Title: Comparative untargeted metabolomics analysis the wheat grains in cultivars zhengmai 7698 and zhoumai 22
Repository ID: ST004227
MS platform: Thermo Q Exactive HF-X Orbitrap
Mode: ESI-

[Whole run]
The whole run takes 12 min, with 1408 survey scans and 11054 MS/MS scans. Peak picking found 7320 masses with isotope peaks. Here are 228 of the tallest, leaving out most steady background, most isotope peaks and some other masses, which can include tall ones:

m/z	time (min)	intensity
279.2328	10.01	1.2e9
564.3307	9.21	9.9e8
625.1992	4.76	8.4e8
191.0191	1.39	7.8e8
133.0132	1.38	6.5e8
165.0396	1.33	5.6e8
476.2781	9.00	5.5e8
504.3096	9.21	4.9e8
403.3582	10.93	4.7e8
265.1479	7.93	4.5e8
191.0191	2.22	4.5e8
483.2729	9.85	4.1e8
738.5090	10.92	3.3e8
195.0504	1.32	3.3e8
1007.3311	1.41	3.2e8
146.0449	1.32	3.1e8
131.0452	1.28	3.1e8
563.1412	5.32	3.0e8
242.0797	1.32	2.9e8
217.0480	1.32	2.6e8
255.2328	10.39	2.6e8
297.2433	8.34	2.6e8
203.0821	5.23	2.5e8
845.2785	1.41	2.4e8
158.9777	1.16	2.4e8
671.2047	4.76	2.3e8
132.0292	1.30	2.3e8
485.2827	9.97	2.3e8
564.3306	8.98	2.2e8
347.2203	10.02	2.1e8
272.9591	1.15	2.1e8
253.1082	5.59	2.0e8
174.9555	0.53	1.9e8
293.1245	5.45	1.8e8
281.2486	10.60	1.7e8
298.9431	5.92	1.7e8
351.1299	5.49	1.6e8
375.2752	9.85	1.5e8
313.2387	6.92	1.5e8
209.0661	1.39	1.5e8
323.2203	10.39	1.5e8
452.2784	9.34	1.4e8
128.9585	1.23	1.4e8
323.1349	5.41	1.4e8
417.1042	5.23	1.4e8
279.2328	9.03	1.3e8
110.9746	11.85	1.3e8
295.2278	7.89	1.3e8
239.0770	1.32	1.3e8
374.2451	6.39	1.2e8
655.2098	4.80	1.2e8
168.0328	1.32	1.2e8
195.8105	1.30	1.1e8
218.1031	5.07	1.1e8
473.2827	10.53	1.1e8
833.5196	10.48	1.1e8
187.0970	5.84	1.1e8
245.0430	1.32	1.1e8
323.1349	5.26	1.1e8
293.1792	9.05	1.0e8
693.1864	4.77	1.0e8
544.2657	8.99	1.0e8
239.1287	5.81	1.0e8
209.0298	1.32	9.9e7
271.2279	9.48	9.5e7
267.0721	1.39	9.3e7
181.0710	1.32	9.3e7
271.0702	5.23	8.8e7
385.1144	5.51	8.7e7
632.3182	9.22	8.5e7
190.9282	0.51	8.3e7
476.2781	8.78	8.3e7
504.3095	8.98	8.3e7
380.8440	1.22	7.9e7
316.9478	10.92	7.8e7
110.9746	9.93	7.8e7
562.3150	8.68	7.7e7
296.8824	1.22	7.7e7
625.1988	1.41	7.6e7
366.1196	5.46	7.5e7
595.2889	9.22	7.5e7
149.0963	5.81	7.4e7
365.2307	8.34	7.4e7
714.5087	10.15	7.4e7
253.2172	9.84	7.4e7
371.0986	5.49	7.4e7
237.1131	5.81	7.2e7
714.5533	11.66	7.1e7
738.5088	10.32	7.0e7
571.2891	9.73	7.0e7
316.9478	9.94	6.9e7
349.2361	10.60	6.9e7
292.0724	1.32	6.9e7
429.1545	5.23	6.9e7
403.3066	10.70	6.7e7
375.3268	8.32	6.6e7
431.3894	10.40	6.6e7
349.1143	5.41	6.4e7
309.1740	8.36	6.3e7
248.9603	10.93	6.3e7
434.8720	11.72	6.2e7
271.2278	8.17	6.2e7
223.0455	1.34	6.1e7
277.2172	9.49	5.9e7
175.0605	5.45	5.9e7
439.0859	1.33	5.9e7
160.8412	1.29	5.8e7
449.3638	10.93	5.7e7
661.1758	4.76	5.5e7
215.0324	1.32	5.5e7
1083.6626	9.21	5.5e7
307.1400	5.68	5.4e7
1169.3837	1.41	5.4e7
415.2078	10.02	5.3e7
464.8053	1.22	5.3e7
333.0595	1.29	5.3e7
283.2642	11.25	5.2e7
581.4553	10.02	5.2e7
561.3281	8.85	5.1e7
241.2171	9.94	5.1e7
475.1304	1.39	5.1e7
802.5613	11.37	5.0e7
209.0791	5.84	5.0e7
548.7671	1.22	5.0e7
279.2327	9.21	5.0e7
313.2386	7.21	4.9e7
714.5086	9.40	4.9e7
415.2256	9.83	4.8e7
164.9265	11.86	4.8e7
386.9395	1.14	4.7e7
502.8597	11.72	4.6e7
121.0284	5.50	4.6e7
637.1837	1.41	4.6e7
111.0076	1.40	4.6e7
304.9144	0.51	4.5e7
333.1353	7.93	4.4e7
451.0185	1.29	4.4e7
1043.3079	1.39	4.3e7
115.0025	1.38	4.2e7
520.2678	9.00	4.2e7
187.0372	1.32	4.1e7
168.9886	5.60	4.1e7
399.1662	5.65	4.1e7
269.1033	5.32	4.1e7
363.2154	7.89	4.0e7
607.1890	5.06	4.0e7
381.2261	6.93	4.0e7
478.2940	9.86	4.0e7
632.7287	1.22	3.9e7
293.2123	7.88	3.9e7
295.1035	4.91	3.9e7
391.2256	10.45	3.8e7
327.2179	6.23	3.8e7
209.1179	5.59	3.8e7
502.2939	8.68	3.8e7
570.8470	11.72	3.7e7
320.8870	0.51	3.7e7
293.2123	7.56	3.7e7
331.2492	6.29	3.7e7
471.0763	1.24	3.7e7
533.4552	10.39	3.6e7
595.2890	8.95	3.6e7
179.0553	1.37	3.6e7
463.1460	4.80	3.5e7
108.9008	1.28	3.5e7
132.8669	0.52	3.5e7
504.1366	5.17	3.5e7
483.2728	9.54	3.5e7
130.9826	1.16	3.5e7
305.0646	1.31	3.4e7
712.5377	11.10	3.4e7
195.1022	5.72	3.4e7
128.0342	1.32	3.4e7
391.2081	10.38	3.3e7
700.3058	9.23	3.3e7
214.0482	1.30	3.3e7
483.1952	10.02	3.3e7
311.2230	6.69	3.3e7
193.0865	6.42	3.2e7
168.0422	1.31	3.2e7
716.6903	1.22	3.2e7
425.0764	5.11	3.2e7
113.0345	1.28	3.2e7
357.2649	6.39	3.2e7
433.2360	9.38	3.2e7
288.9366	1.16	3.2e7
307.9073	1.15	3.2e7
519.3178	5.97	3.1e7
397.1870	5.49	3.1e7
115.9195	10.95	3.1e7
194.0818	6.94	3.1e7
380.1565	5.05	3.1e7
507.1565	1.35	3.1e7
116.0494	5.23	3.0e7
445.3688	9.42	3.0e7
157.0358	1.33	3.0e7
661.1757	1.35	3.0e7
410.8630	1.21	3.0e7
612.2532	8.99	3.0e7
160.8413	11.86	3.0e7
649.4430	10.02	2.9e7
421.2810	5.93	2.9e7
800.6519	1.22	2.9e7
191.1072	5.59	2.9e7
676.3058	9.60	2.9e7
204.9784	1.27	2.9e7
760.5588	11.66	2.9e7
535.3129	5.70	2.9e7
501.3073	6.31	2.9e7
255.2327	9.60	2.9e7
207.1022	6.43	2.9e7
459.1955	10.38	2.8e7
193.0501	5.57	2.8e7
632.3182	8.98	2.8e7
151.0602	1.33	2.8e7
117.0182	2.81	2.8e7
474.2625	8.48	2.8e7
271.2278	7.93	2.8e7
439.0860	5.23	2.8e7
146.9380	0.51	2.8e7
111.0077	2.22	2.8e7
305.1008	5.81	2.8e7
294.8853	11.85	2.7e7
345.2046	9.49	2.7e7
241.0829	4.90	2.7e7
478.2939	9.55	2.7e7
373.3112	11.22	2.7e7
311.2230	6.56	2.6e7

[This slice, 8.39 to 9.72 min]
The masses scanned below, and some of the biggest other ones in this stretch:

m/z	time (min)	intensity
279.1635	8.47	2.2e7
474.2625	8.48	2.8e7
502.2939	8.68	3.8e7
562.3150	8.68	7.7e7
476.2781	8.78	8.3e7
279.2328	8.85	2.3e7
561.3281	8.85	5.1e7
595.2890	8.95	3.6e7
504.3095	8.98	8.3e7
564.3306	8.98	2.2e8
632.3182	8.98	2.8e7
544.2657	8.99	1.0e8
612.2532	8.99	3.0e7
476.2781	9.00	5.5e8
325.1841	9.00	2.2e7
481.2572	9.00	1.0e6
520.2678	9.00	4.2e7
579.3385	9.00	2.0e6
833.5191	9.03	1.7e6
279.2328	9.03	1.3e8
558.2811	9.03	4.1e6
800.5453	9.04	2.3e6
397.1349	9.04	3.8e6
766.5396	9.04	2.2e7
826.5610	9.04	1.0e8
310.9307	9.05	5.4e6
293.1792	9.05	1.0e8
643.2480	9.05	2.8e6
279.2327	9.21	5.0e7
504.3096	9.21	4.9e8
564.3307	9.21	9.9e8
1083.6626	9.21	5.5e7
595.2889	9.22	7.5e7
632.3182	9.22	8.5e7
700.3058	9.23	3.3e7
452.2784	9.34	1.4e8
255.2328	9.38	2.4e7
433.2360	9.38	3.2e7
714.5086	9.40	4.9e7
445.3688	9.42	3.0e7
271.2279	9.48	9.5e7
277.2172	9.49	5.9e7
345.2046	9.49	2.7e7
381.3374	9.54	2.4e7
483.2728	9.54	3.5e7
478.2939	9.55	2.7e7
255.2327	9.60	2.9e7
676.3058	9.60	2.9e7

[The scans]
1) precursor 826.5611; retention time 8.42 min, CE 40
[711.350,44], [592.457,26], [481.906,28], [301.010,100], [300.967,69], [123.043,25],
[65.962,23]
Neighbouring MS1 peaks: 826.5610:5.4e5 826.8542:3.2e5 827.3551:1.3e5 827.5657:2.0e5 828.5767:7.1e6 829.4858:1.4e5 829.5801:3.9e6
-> Ion formula probably C43H82NNaO10P-. This ion alone may not settle the call.

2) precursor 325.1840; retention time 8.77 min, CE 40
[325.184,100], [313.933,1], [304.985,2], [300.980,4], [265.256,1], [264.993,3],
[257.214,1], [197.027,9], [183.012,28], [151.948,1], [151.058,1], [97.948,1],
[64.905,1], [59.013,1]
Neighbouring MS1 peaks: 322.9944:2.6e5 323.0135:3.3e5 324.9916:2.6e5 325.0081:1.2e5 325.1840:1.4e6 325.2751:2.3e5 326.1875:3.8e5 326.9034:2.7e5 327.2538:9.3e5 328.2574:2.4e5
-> Tentative formulas, best first: C18H29O3S-, score 0.40.

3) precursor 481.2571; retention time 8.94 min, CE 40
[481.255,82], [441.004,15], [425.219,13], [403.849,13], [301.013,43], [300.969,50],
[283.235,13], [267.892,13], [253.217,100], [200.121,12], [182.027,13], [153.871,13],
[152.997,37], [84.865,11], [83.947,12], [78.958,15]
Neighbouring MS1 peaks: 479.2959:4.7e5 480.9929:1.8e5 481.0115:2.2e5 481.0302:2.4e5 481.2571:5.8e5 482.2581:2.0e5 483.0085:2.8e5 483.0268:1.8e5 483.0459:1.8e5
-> Ion formula probably C22H42O9P-. The spectrum may be mixed.

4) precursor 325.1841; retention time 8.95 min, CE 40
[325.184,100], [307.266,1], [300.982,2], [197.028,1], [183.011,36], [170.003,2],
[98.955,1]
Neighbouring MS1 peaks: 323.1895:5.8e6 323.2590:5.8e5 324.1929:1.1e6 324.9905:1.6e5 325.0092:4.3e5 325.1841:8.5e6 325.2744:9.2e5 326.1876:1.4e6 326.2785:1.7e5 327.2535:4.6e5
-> Tentative formulas, best first: C18H29O3S-, score 0.36. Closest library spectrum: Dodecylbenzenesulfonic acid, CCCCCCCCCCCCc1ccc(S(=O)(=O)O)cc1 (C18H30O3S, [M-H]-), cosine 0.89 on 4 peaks; too weak to name it.

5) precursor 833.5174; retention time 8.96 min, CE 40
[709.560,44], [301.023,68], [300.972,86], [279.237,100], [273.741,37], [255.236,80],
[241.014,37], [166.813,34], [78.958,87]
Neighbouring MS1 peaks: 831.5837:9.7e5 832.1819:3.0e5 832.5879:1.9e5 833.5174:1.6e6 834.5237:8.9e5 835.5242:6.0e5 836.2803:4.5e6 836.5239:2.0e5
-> Ion formula probably C43H78O13P-. Some main peaks are unassigned, so the spectrum may be mixed.

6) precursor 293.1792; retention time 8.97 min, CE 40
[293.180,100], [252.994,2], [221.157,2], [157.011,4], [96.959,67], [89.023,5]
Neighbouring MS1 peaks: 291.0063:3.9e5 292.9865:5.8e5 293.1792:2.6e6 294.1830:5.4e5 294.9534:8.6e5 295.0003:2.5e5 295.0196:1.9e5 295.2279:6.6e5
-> Tentative formulas, best first: C14H29O4S-, score 0.71. If right, neutral C14H30O4S, [M-H]-. Under C14H29O4S-: assigned product ions: 96.959 HO4S-, 89.023 C3H5O3-.

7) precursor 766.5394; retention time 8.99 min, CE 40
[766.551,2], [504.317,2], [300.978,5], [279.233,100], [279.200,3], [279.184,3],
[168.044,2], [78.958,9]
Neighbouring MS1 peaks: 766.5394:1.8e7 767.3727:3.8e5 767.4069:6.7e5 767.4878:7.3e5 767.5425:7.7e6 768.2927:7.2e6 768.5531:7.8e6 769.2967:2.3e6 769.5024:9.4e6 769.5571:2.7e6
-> Ion formula probably C43H77NO8P-. This ion alone may not settle the call.

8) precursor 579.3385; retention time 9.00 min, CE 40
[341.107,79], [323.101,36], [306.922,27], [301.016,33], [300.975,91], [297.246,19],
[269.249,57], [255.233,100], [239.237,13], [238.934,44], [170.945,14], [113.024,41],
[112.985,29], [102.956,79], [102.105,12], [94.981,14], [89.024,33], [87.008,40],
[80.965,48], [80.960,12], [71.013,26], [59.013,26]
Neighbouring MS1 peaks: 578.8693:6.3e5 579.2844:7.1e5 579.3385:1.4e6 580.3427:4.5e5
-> Likely formula C28H52O12 ([M-H]-, ion C28H51O12-).

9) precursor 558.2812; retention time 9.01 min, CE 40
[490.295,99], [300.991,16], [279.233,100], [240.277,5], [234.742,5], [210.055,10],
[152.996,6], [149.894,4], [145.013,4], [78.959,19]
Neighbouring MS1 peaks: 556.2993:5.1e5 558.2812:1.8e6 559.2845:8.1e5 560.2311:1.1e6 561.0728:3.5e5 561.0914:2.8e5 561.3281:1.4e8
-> Ion formula probably C25H46NNaO9P-. This ion alone may not settle the call.

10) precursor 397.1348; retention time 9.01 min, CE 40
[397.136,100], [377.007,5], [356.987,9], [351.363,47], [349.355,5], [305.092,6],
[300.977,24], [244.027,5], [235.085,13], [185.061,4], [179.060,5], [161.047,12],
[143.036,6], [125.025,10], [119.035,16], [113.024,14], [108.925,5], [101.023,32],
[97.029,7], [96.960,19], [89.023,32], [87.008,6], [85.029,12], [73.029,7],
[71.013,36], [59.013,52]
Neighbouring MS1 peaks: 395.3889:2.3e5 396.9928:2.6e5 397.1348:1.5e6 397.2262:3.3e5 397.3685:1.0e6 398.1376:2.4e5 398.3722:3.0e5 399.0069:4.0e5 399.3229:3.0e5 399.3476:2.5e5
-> No annotation. The spectrum may be mixed.

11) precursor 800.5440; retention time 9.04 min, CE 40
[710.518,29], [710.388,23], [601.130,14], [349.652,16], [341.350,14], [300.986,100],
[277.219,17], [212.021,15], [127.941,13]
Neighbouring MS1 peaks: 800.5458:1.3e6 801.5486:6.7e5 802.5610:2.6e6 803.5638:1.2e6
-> Ion formula probably C43H79NO10P-.

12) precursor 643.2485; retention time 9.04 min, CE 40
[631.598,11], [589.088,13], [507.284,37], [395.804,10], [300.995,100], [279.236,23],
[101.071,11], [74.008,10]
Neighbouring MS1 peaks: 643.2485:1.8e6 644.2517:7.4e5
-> Tentative formulas, best first: C23H49O16P2-, score 0.10.

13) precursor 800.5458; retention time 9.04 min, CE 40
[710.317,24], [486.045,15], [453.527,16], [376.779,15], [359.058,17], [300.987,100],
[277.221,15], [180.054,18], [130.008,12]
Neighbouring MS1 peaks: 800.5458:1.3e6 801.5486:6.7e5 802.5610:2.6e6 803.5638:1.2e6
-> Ion formula probably C43H79NO10P-.

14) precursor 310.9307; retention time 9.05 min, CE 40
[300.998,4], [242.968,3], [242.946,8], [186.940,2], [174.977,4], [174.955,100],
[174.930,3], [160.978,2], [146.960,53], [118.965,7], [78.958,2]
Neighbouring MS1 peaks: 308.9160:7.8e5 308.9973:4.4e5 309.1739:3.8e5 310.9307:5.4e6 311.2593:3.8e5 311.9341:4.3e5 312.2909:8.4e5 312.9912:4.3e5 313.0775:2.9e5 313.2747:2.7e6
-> Reads as inorganic or metal-containing ion.

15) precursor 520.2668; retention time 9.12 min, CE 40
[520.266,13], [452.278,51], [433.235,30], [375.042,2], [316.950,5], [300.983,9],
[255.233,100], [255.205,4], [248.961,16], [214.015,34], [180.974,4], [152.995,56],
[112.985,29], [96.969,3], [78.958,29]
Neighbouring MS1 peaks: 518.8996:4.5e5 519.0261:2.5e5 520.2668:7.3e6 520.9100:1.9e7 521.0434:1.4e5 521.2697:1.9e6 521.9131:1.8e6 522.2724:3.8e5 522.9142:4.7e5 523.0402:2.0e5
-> Ion formula probably C24H43NO9P-. The spectrum may be mixed.

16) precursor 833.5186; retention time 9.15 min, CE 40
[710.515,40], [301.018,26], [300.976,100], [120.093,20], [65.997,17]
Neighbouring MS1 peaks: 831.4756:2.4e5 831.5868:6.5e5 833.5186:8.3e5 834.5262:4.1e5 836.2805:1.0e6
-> Ion formula probably C43H78O13P-.

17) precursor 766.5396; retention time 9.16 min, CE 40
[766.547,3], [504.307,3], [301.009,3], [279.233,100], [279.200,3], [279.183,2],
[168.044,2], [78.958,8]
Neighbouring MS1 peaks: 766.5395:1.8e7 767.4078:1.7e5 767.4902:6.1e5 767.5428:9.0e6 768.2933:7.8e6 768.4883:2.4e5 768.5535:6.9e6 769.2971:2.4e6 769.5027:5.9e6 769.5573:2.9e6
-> Composition C43H77NO8P-; not identified further. This scan alone may not settle the call.

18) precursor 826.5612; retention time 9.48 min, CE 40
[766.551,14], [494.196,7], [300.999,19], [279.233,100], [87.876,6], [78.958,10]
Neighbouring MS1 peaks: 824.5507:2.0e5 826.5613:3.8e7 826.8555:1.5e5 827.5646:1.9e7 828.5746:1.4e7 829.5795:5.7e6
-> Ion formula probably C45H81NO10P-.

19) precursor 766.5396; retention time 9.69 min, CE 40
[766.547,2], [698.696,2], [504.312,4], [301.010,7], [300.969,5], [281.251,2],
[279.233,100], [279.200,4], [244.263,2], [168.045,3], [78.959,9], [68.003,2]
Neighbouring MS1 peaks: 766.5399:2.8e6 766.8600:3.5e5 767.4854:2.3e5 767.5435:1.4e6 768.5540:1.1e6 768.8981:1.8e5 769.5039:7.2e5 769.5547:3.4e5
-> Composition C43H77NO8P-; not identified further. This scan alone may not settle the call.

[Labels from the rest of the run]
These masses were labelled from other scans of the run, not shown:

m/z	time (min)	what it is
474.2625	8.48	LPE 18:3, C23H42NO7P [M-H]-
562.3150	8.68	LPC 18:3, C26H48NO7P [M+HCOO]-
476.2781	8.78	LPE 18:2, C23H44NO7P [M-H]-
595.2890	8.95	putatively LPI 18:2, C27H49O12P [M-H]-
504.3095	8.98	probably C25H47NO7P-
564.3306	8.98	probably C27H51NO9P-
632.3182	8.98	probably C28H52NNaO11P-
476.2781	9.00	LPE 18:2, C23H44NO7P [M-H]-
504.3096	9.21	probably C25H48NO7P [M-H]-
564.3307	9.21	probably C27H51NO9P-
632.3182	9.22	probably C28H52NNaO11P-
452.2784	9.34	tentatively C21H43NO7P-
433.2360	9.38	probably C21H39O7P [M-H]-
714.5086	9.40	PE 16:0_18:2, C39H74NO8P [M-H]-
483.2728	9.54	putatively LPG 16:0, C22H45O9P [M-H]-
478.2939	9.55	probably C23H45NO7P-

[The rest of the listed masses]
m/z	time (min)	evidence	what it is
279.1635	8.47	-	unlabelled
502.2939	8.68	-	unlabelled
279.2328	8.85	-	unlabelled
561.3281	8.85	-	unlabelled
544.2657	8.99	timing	probably [M-H+HCOONa]- of the molecule that gives 476.2781 (LPE 18:2)
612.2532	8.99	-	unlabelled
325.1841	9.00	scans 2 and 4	unlabelled
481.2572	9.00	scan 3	tentatively C22H42O9P- (the spectrum may be mixed)
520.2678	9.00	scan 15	tentatively C24H43NO9P- (the spectrum may be mixed)
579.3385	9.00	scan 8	probably C28H52O12 [M-H]-
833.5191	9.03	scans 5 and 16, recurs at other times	tentatively C43H78O13P- (the spectrum may be mixed) (perhaps background, or a peak's tail)
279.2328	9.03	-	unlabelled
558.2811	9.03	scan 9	tentatively C25H46NNaO9P-
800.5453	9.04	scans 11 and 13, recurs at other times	tentatively C43H79NO10P- (perhaps background, or a peak's tail)
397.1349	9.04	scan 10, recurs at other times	unlabelled (perhaps background, or a peak's tail)
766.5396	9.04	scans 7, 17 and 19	tentatively C43H77NO8P-
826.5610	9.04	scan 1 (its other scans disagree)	tentatively C43H82NNaO10P-
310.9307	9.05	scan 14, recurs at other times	probably an inorganic or metal-containing ion (perhaps background, or a peak's tail)
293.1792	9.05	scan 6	unlabelled
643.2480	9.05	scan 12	unlabelled
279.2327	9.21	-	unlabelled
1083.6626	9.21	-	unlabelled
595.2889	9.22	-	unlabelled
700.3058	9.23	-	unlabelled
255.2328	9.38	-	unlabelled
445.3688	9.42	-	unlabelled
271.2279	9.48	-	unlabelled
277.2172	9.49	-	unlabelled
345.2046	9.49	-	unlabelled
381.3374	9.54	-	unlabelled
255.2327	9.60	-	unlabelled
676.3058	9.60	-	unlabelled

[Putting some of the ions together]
- At 9.00 min, 2 masses probably come from one molecule, LPE 18:2 (C23H44NO7P): 476.2781 [M-H]- and 544.2657 [M-H+HCOONa]-.